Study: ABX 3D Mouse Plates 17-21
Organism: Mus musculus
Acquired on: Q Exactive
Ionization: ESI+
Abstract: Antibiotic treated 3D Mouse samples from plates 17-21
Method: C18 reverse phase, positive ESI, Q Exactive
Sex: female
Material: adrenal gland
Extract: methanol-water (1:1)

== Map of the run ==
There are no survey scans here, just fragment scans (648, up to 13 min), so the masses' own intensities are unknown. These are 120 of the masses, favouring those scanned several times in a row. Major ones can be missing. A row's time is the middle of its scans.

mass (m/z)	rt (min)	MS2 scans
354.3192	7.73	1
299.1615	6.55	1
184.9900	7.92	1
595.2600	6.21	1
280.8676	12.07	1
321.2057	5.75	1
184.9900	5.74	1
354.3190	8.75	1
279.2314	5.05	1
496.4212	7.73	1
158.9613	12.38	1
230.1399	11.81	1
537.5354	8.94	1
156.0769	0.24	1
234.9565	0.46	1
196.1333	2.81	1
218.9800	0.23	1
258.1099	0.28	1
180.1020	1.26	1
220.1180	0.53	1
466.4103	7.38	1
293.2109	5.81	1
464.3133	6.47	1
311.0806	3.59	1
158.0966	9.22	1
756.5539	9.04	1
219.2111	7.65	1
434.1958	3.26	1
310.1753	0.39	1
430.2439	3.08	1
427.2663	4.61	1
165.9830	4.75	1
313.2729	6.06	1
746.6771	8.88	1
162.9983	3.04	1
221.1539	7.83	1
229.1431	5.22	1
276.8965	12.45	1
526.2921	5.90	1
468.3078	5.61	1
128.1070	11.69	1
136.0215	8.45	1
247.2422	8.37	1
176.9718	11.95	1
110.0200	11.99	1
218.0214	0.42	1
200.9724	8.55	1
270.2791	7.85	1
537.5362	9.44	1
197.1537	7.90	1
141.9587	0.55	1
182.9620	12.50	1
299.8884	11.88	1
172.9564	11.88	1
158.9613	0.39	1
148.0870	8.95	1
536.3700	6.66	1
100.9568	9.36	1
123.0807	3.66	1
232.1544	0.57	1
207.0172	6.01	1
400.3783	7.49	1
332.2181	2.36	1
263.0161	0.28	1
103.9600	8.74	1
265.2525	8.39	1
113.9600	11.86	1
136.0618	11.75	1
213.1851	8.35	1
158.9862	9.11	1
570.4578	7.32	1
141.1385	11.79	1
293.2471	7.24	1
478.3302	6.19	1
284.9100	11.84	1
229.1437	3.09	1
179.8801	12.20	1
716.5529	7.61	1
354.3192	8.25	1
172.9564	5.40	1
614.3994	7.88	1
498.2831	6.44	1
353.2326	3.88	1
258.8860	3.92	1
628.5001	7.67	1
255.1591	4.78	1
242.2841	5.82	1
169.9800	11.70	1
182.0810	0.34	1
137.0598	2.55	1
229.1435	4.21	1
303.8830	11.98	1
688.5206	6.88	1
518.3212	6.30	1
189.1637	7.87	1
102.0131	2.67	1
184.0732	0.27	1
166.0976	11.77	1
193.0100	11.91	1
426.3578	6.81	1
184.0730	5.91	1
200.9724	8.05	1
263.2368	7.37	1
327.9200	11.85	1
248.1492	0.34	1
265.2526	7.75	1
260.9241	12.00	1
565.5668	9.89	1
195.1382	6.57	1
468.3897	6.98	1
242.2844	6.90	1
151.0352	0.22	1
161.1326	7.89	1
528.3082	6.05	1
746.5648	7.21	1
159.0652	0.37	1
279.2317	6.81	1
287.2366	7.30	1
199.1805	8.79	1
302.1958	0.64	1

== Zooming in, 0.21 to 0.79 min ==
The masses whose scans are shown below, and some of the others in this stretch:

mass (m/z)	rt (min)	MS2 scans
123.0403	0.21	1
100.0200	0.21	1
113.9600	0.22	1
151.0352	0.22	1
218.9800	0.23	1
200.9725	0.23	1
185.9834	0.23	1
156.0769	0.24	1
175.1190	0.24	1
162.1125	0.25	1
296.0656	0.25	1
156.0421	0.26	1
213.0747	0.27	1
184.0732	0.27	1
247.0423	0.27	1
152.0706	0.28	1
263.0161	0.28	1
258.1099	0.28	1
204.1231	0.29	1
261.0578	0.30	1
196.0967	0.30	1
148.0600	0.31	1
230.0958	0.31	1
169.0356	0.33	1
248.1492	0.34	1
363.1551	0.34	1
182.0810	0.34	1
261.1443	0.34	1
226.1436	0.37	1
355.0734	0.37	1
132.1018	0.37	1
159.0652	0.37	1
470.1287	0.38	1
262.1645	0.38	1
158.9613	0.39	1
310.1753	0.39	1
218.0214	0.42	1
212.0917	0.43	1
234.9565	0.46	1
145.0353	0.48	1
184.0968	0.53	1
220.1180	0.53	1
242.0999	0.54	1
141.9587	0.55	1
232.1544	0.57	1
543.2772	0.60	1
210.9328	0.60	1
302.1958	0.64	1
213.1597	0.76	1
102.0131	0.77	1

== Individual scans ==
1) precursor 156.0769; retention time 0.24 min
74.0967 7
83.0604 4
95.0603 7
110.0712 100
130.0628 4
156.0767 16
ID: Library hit: histidine; C6H9N3O2; [M+H]+; NC(Cc1cnc[nH]1)C(=O)O. Stereochemistry is not determined. Class: Carboxylic acids and derivatives.
Assigned peaks: 156.0767 = C6H10N3O2+ precursor; 110.0712 = C5H8N3+ histidine immonium; 95.0603 = C5H7N2+ (CH3NO2 lost); 83.0604 = C4H7N2+ (*Cc1cnc[nH]1)

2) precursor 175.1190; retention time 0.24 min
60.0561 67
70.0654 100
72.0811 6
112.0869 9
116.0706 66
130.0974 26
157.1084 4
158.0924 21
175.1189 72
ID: Level 2: Arginine | C6H14N4O2 | [M+H]+ | N=C(N)NCCCC(N)C(=O)O.
Assigned peaks: 175.1189 = C6H15N4O2+ precursor; 158.0924 = C6H12N3O2+ (NH3 lost); 157.1084 = C6H13N4O+ (H2O lost); 130.0974 = C5H12N3O+ (CH3NO lost); 116.0706 = C5H10NO2+ (*CCCC(N)C(=O)O); 112.0869 = C5H10N3+ (CH5NO2 lost); 72.0811 = C4H10N+ (C2H5N3O2 lost); 70.0654 = C4H8N+ (C2H7N3O2 lost)

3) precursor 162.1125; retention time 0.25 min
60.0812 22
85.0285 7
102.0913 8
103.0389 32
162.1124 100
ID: Composition C7H16NO3+; not identified further. Estimated probability 1.00.
Assigned peaks: 162.1124 = C7H16NO3+ precursor; 103.0389 = C4H7O3+ (C3H9N lost); 102.0913 = C5H12NO+ (C2H4O2 lost); 85.0285 = C4H5O2+; 60.0812 = C3H10N+ (C4H6O3 lost)

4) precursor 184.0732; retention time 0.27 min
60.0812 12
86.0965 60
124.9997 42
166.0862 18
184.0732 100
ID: [M]+, C5H15NO4P, C(C[N+](C)(C)C)OP(=O)(O)O, Phosphocholine [level 2] Stereochemistry is not determined. (Organic nitrogen compounds > Organonitrogen compounds).
Assigned peaks: 184.0732 = C5H15NO4P+ precursor; 124.9997 = C2H6O4P+ (C3H9N lost); 86.0965 = C5H12N+ (H3PO4 lost); 60.0812 = C3H10N+ protonated trimethylamine

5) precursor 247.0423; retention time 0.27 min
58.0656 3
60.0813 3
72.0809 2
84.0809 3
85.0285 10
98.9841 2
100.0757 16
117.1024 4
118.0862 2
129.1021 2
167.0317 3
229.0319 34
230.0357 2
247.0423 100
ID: Ion C7H12NaO8+, likely [M+Na]+ of C7H12O8; structure open. Estimated probability 0.74.
Assigned peaks: 247.0423 = C7H12NaO8+ precursor; 229.0319 = C7H10NaO7+ (H2O lost); 167.0317 = C6H8NaO4+ (CH4O4 lost); 85.0285 = C4H5O2+ (C3H7NaO6 lost)
Candidates for C7H12O8 [M+Na]+, with the chance of each: 2,3-dihydroxy-3-(3,4,5-trihydroxyoxolan-2-yl)propanoic acid, O=C(O)C(O)C(O)C1OC(O)C(O)C1O 0.09; O=C(O)OCC1OC(O)C(O)C(O)C1O 0.04; 2,3,4,5,6-pentahydroxy-7-oxoheptanoic acid, O=CC(O)C(O)C(O)C(O)C(O)C(=O)O 0.03; other 0.84

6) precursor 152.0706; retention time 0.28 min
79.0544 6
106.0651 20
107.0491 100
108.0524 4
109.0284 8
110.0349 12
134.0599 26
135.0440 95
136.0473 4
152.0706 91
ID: C8H11NO3, seen as [M+H-H2O]+. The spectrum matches Norepinephrine, c1c(C(O)CN)ccc(O)c1O (MSI level 2). A positional isomer or stereoisomer could give the same spectrum. Compound class: Phenols.
Assigned peaks: 152.0706 = C8H10NO2+ precursor; 135.0440 = C8H7O2+ (NH3 lost); 134.0599 = C8H8NO+ (H2O lost); 109.0284 = C6H5O2+ (C2H5N lost); 107.0491 = C7H7O+ (CH3NO lost); 106.0651 = C7H8N+ (CH2O2 lost); 79.0544 = C6H7+ (C2H3NO2 lost)

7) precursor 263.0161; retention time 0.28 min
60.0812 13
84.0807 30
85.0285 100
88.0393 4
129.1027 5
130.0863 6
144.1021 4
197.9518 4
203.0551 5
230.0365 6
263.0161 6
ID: Elutes with scan 5, and together they fit one molecule, C7H12O8, as [M+Na]+ there and [M+K]+ here. Without that clue: Tentative formulas, best first: C8H11N2O4S2+ 0.11. Fragments with one fitting formula: 85.0285 C4H5O2+, 60.0812 C3H10N+.

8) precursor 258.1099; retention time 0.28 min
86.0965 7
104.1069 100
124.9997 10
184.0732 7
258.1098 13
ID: [M]+ of Glycero-3-phosphocholine (C8H21NO6P); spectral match. C[N+](C)(C)CCOP(=O)(O)OCC(O)CO. Class: Lipids and lipid-like molecules / Glycerophospholipids.
Assigned peaks: 258.1098 = C8H21NO6P+ precursor; 184.0732 = C5H15NO4P+ (C3H6O2 lost); 124.9997 = C2H6O4P+ (C6H15NO2 lost); 104.1069 = C5H14NO+ (C3H7O5P lost); 86.0965 = C5H12N+ (C3H9O6P lost)

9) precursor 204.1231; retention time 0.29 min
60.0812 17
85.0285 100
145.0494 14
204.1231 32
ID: Putatively Acetylcarnitine (C9H18NO4, [M]+): C[N+](C)(C)CC(CC(=O)O)OC(C)=O In shorthand, CAR 2:0. A positional isomer or stereoisomer could give the same spectrum.
Assigned peaks: 204.1231 = C9H18NO4+ precursor; 145.0494 = C6H9O4+ (*CC(CC(=O)O)OC(C)=O); 85.0285 = C4H5O2+ acylcarnitine marker; 60.0812 = C3H10N+ protonated trimethylamine

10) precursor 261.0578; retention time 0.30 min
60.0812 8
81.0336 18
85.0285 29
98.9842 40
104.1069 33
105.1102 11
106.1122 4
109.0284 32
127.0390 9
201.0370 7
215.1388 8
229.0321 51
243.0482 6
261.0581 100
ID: Ion C8H14NaO8+, likely [M+Na]+ of C8H14O8; structure open. Estimated probability 0.89.
Assigned peaks: 261.0581 = C8H14NaO8+ precursor; 243.0482 = C8H12NaO7+ (H2O lost); 229.0321 = C7H10NaO7+ (CH4O lost); 201.0370 = C6H10NaO6+ (C2H4O2 lost); 127.0390 = C6H7O3+; 109.0284 = C6H5O2+; 85.0285 = C4H5O2+ (C4H9NaO6 lost); 81.0336 = C5H5O+
Candidates for C8H14O8 [M+Na]+, with the chance of each: mucic acid dimethyl ester, COC(=O)C(O)C(O)C(O)C(O)C(=O)OC 0.21; other 0.79

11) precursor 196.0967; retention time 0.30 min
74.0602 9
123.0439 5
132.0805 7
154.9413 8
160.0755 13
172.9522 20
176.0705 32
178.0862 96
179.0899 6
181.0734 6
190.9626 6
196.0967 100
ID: [M+H]+ of C10H13NO3; best candidate, uncertain: N-methyl-4,6,7-trihydroxy-1,2,3,4-tetrahydroisoquinoline, CN1Cc2cc(O)c(O)cc2C(O)C1. Estimated probability 0.55.
Assigned peaks: 196.0967 = C10H14NO3+ precursor; 178.0862 = C10H12NO2+ (H2O lost); 160.0755 = C10H10NO+ (2 H2O lost); 132.0805 = C9H10N+ (CH2O2 + H2O lost); 123.0439 = C7H7O2+ (C3H7NO lost); 74.0602 = C3H8NO+ (C7H6O2 lost)
Candidates for C10H13NO3 [M+H]+, with the chance of each: N-methyl-4,6,7-trihydroxy-1,2,3,4-tetrahydroisoquinoline, CN1Cc2cc(O)c(O)cc2C(O)C1 0.55; 2-methyl-3,4-dihydro-1H-isoquinoline-4,7,8-triol, CN1Cc2c(ccc(O)c2O)C(O)C1 0.09; CN1Cc2cc(O)c(O)cc2CC1O (in silico) 0.03; other 0.33

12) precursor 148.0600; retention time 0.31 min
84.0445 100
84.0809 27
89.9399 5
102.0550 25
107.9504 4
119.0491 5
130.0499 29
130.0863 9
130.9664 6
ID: Best structure, with high confidence: glutamic acid, NC(CCC(=O)O)C(=O)O (C5H9NO4, [M+H]+). Estimated probability 0.91. Class: Carboxylic acids and derivatives.
Assigned peaks: 130.0499 = C5H8NO3+ (H2O lost); 102.0550 = C4H8NO2+ (CH2O2 lost); 84.0445 = C4H6NO+ (CH2O2 + H2O lost)
Candidates for C5H9NO4 [M+H]+, with the chance of each: glutamic acid, NC(CCC(=O)O)C(=O)O 0.91; other 0.09

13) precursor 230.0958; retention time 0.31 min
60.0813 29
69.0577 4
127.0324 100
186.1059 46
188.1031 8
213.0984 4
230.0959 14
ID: Level 2: Ergothioneine | C9H15N3O2S | [M+H]+ | C[N+](C)(C)C(Cc1c[nH]c(=S)[nH]1)C(=O)[O-].
Assigned peaks: 230.0959 = C9H16N3O2S+ precursor; 186.1059 = C8H16N3S+ (CO2 lost); 127.0324 = C5H7N2S+ (C4H9NO2 lost); 60.0813 = C3H10N+ protonated trimethylamine

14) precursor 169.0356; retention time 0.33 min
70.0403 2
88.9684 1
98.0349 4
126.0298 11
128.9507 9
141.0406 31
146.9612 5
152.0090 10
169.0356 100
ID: Neutral formula C5H4N4O3 ([M+H]+); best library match Uric acid, SMILES O=c1[nH]c(=O)c2[nH]c(=O)[nH]c2[nH]1. Belongs to Imidazopyrimidines.
Assigned peaks: 169.0356 = C5H5N4O3+ precursor; 141.0406 = C4H5N4O2+ (CO lost); 126.0298 = C4H4N3O2+ (HNCO lost); 98.0349 = C3H4N3O+ (C2HNO2 lost)

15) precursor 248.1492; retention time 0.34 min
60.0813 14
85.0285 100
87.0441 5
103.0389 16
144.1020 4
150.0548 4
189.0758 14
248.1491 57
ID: [M+H]+ of CAR 4:0;O, C11H21NO5; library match, given at the level the spectrum supports. Belongs to acylcarnitine.
Assigned peaks: 248.1491 = C11H22NO5+ precursor; 189.0758 = C8H13O5+ (C3H9N lost); 144.1020 = C7H14NO2+ (C4H8O3 lost); 103.0389 = C4H7O3+ (C7H15NO2 lost); 85.0285 = C4H5O2+ (C7H17NO3 lost); 60.0813 = C3H10N+ (C8H12O5 lost)

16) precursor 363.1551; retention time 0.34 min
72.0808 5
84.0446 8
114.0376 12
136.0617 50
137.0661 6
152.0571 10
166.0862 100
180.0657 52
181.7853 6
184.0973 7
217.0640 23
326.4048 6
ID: [2M+H]+ of C9H11NO3; best candidate, uncertain: Tyrosine, NC(Cc1ccc(O)cc1)C(=O)O. This ion alone may not settle the call. Estimated probability 0.56.
Assigned peaks: 217.0640 = C16H9O+; 184.0973 = C9H14NO3+ (C9H9NO3 lost); 180.0657 = C9H10NO3+ (C9H13NO3 lost); 166.0862 = C9H12NO2+ (C9H11NO4 lost); 152.0571 = C7H8N2O2+•; 84.0446 = C4H6NO+; 72.0808 = C4H10N+

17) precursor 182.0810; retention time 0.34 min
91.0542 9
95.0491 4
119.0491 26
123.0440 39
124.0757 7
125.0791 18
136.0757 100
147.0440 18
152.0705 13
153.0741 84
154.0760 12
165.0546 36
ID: Likely Tyrosine, NC(Cc1ccc(O)cc1)C(=O)O (C9H11NO3, [M+H]+). Estimated probability 0.72.
Assigned peaks: 165.0546 = C9H9O3+ (NH3 lost); 152.0705 = C8H10NO2+ (CH2O lost); 147.0440 = C9H7O2+ (H2O + NH3 lost); 136.0757 = C8H10NO+ tyrosine immonium; 124.0757 = C7H10NO+ (C2H2O2 lost); 123.0440 = C7H7O2+ (C2H5NO lost); 119.0491 = C8H7O+ (CH5NO2 lost); 95.0491 = C6H7O+ (*c1ccc(O)cc1); 91.0542 = C7H7+ benzyl/tropylium
Candidates for C9H11NO3 [M+H]+, with the chance of each: Tyrosine, NC(Cc1ccc(O)cc1)C(=O)O 0.72; other 0.28

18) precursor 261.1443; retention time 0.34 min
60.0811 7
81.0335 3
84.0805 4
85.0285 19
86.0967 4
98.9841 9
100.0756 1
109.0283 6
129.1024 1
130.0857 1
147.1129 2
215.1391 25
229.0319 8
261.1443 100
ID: Composition C11H21N2O5+; not identified further. Estimated probability 1.00.
Assigned peaks: 261.1443 = C11H21N2O5+ precursor; 215.1391 = C10H19N2O3+ (CH2O2 lost); 147.1129 = C6H15N2O2+ (C5H6O3 lost); 130.0857 = C6H12NO2+ (C5H9NO3 lost); 129.1024 = C6H13N2O+ (C5H8O4 lost); 109.0283 = C6H5O2+; 100.0756 = C5H10NO+ (C6H11NO4 lost); 86.0967 = C5H12N+ (C6H9NO5 lost); 85.0285 = C4H5O2+ (C7H16N2O3 lost); 84.0805 = C5H10N+ (C6H11NO5 lost); 81.0335 = C5H5O+ (C6H16N2O4 lost); 60.0811 = C3H10N+

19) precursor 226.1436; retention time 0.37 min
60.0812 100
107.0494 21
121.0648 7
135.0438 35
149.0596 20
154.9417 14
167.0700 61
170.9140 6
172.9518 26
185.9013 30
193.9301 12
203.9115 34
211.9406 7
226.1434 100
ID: Ion C12H20NO3+, likely [M]+ of C12H20NO3; structure open. Estimated probability 0.90.
Assigned peaks: 226.1434 = C12H20NO3+ precursor; 167.0700 = C9H11O3+ (C3H9N lost); 149.0596 = C9H9O2+; 121.0648 = C8H9O+ (C4H11NO2 lost); 107.0494 = C7H7O+ (C5H13NO2 lost); 60.0812 = C3H10N+ (C9H10O3 lost)
Candidates for C12H20NO3 [M]+, with the chance of each: COc1cc(C(O)C[N+](C)(C)C)ccc1O (in silico) 0.17; COc1ccc(C(O)C[N+](C)(C)C)cc1O (in silico) 0.05; other 0.78

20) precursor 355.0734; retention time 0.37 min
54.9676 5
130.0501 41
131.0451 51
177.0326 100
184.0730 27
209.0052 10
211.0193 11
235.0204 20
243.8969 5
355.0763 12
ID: [M+H]+ of C10H18N4O6S2; probably Cys-Gly disulfide, NC(CSSCC(N)C(=O)NCC(=O)O)C(=O)NCC(=O)O or a near isomer. Estimated probability 0.71. Class: Carboxylic acids and derivatives.
Assigned peaks: 355.0763 = C10H19N4O6S2+ precursor; 235.0204 = C7H11N2O3S2+ (C3H8N2O3 lost); 209.0052 = C5H9N2O3S2+ (C5H10N2O3 lost); 177.0326 = C5H9N2O3S+ (C5H10N2O3S lost); 131.0451 = C4H7N2O3+; 130.0501 = C5H8NO3+

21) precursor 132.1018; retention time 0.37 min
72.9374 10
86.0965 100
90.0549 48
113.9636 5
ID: [M+H]+ of C6H13NO2; a weak lead is Leucine, CC(C)CC(N)C(=O)O or something close to it. Estimated probability 0.55. Class: Carboxylic acids and derivatives.
Assigned peaks: 90.0549 = C3H8NO2+ (C3H6 lost); 86.0965 = C5H12N+ (CH2O2 lost)

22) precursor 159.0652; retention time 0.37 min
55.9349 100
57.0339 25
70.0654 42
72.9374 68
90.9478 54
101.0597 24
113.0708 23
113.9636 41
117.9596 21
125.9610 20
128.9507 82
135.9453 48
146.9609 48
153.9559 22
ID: Reads as inorganic or metal-containing ion. This scan alone may not settle the call. Estimated probability 0.78.

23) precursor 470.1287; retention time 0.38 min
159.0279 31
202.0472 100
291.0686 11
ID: Best ion formula, uncertain: C19H21N5NaO8+. Estimated probability 0.52.
Assigned peaks: 291.0686 = C9H13N3O8+•; 202.0472 = C9H9NNaO3+

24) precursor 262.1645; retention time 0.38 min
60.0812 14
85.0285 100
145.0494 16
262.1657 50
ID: Level 3: CAR 5:0;O | C12H23NO5 | [M+H]+.
Assigned peaks: 262.1657 = C12H24NO5+ precursor; 145.0494 = C6H9O4+ (C6H15NO lost); 85.0285 = C4H5O2+ (C8H19NO3 lost); 60.0812 = C3H10N+

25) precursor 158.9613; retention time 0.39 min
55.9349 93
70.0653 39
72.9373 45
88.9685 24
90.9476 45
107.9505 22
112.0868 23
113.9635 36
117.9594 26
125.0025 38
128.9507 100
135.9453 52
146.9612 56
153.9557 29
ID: Reads as salt cluster ion. Estimated probability 0.80.

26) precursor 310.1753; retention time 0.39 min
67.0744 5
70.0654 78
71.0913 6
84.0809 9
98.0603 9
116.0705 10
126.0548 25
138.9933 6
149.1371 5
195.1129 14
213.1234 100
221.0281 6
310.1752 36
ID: [M+H]+ of C15H23N3O4; probably Pro-Pro-Pro, O=C(O)C1CCCN1C(=O)C1CCCN1C(=O)C1CCCN1 or a near isomer. Estimated probability 0.78.
Assigned peaks: 310.1752 = C15H24N3O4+ precursor; 213.1234 = C10H17N2O3+ (C5H7NO lost); 195.1129 = C10H15N2O2+ (C5H9NO2 lost); 126.0548 = C6H8NO2+ (C9H16N2O2 lost); 116.0705 = C5H10NO2+ (C10H14N2O2 lost); 98.0603 = C5H8NO+; 84.0809 = C5H10N+; 70.0654 = C4H8N+

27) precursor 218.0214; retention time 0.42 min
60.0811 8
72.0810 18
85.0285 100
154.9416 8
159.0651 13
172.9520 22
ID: Tentative formulas, best first: C7H9NO5P+ 0.17. Fragments with one fitting formula: 85.0285 C4H5O2+.

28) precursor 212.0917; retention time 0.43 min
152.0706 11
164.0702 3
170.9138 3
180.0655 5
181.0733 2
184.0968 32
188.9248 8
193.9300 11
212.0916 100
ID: Ion C10H14NO4+, likely [M+H]+ of C10H13NO4; structure open. Estimated probability 0.91. Class: Carboxylic acids and derivatives. This scan alone may not settle the call.
Assigned peaks: 212.0916 = C10H14NO4+ precursor; 184.0968 = C9H14NO3+ (CO lost); 180.0655 = C9H10NO3+ (CH4O lost); 164.0702 = C9H10NO2+ (CH4O2 lost); 152.0706 = C8H10NO2+ (C2H4O2 lost)
Candidates for C10H13NO4 [M+H]+, with the chance of each: 2-(2,5-dioxopyrrol-1-yl)-4-methylpentanoic acid, CC(C)CC(C(=O)O)N1C(=O)C=CC1=O 0.16; 2-(2,5-dioxopyrrol-1-yl)-3-methylpentanoic acid, CCC(C)C(C(=O)O)N1C(=O)C=CC1=O 0.07; other 0.77

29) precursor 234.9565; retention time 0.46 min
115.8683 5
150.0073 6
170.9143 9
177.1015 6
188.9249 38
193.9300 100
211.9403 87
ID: Reads as inorganic or metal-containing ion. Estimated probability 0.80.

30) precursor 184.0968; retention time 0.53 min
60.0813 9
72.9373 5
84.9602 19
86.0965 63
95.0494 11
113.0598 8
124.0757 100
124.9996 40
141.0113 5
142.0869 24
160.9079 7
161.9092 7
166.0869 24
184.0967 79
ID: Composition C9H14NO3+; not identified further. Estimated probability 1.00.
Assigned peaks: 184.0967 = C9H14NO3+ precursor; 166.0869 = C9H12NO2+ (H2O lost); 142.0869 = C7H12NO2+ (C2H2O lost); 124.0757 = C7H10NO+ (C2H4O2 lost); 113.0598 = C6H9O2+ (C3H5NO lost); 95.0494 = C6H7O+ (C3H7NO2 lost); 86.0965 = C5H12N+ (C4H2O3 lost); 60.0813 = C3H10N+ (C6H4O3 lost)

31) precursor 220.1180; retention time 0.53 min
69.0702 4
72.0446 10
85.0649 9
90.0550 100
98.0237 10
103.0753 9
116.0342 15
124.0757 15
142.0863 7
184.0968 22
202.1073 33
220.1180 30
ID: pantothenic acid, C9H17NO5, [M+H]+, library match (level 2). SMILES CC(C)(CO)C(O)C(=O)NCCC(=O)O Stereochemistry is not determined.
Assigned peaks: 220.1180 = C9H18NO5+ precursor; 202.1073 = C9H16NO4+ (H2O lost); 184.0968 = C9H14NO3+ (2 H2O lost); 142.0863 = C7H12NO2+ (C2H6O3 lost); 124.0757 = C7H10NO+; 116.0342 = C4H6NO3+ (*C(=O)NCCC(=O)O); 103.0753 = C5H11O2+ (*C(O)C(C)(C)CO); 98.0237 = C4H4NO2+; 90.0550 = C3H8NO2+ (C6H10O3 lost); 85.0649 = C5H9O+ (C4H9NO4 lost); 72.0446 = C3H6NO+ (C6H12O4 lost); 69.0702 = C5H9+ (C4H9NO5 lost)

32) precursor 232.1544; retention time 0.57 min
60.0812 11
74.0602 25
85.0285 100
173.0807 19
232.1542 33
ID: CAR 4:0, C11H21NO4, [M+H]+; acylcarnitine by its class-specific fragments.
Assigned peaks: 232.1542 = C11H22NO4+ precursor; 173.0807 = C8H13O4+ (C3H9N lost); 85.0285 = C4H5O2+ (C7H17NO2 lost); 74.0602 = C3H8NO+ (C8H14O3 lost); 60.0812 = C3H10N+ (C8H12O4 lost)

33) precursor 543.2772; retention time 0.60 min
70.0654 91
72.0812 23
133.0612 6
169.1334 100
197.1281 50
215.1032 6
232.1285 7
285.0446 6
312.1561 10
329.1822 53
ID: Ion C23H39N6O9+, likely [M+H]+ of C23H38N6O9; structure open. Estimated probability 1.00. Class: Polypeptides.
Assigned peaks: 329.1822 = C14H25N4O5+; 312.1561 = C14H22N3O5+; 232.1285 = C9H18N3O4+; 197.1281 = C10H17N2O2+; 169.1334 = C9H17N2O+; 133.0612 = C4H9N2O3+; 72.0812 = C4H10N+; 70.0654 = C4H8N+
Candidates for C23H38N6O9 [M+H]+, with the chance of each: CC(C)C(N)C(=O)NC(CC(=O)O)C(=O)N1CCCC1C(=O)NC(C(=O)NC(CC(N)=O)C(=O)O)C(C)C (in silico) 0.20; other 0.80

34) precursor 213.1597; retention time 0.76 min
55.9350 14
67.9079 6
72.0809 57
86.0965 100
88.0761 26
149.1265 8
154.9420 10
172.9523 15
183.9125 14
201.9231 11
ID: Composition C11H21N2O2+; not identified further. Estimated probability 0.99.
Assigned peaks: 88.0761 = C4H10NO+ (C7H11NO lost); 86.0965 = C5H12N+ (C6H9NO2 lost); 72.0809 = C4H10N+ (C7H11NO2 lost)

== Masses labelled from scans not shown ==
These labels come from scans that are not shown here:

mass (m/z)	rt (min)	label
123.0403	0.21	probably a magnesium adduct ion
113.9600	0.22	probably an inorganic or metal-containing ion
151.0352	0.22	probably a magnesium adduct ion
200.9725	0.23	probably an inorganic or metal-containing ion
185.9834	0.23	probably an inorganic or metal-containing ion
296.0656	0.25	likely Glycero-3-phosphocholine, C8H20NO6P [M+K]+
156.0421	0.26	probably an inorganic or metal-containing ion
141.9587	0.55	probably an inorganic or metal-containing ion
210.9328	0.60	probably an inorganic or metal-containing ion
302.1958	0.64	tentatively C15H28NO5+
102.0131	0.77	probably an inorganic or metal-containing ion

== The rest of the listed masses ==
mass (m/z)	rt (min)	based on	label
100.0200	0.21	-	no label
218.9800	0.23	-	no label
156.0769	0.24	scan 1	putatively histidine, C6H9N3O2 [M+H]+
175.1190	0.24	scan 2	putatively Arginine, C6H14N4O2 [M+H]+
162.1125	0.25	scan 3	C7H16NO3+
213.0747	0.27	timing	probably [M+K]+ of the molecule that gives 175.1190 (putatively Arginine)
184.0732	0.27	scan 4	putatively Phosphocholine, C5H15NO4P [M]+
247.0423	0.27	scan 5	probably C7H12O8 [M+Na]+
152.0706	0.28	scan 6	putatively Norepinephrine, C8H11NO3 [M+H-H2O]+
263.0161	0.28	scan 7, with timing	probably [M+K]+ of the molecule that gives 247.0423 (C7H12O8)
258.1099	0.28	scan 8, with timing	putatively Glycero-3-phosphocholine, C8H21NO6P [M]+, though it may just be [M+H]+ of the molecule that gives 296.0656 (likely Glycero-3-phosphocholine)
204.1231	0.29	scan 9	putatively Acetylcarnitine, C9H18NO4 [M]+
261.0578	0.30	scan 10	probably C8H14O8 [M+Na]+
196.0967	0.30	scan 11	tentatively N-methyl-4,6,7-trihydroxy-1,2,3,4-tetrahydroisoquinoline, C10H13NO3 [M+H]+
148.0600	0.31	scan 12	glutamic acid, C5H9NO4 [M+H]+
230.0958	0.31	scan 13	putatively Ergothioneine, C9H15N3O2S [M+H]+
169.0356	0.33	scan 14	putatively Uric acid, C5H4N4O3 [M+H]+
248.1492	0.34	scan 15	putatively CAR 4:0;O, C11H21NO5 [M+H]+
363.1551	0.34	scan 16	tentatively Tyrosine, C9H11NO3 [2M+H]+
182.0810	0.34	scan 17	likely Tyrosine, C9H11NO3 [M+H]+
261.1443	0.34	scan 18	C11H21N2O5+
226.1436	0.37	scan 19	probably C12H20NO3 [M]+
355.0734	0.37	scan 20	likely Cys-Gly disulfide or an isomer, C10H18N4O6S2 [M+H]+
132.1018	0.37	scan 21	tentatively Leucine or an isomer, C6H13NO2 [M+H]+
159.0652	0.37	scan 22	probably an inorganic or metal-containing ion
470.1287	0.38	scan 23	tentatively C19H21N5NaO8+
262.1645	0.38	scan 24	CAR 5:0;O, C12H23NO5 [M+H]+
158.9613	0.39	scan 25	probably a salt cluster ion
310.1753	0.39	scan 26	likely Pro-Pro-Pro or an isomer, C15H23N3O4 [M+H]+
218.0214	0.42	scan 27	no label
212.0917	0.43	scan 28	probably C10H13NO4 [M+H]+
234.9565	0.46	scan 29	probably an inorganic or metal-containing ion
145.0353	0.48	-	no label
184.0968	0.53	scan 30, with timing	probably [M+H-2H2O]+ of the molecule that gives 220.1180 (putatively pantothenic acid)
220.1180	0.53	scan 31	putatively pantothenic acid, C9H17NO5 [M+H]+
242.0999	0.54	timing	probably [M+Na]+ of the molecule that gives 220.1180 (putatively pantothenic acid)
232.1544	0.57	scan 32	CAR 4:0, C11H21NO4 [M+H]+
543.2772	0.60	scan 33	probably C23H38N6O9 [M+H]+
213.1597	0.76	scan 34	C11H21N2O2+

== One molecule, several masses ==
- At 0.24 min, 2 masses probably come from one molecule, putatively Arginine (C6H14N4O2): 175.1190 [M+H]+ and 213.0747 [M+K]+.
- At 0.27 min, 2 masses probably come from one molecule, C7H12O8: 247.0423 [M+Na]+ and 263.0161 [M+K]+.
- At 0.53 min, 3 masses probably come from one molecule, putatively pantothenic acid (C9H17NO5): 220.1180 [M+H]+, 242.0999 [M+Na]+ and 184.0968 [M+H-2H2O]+.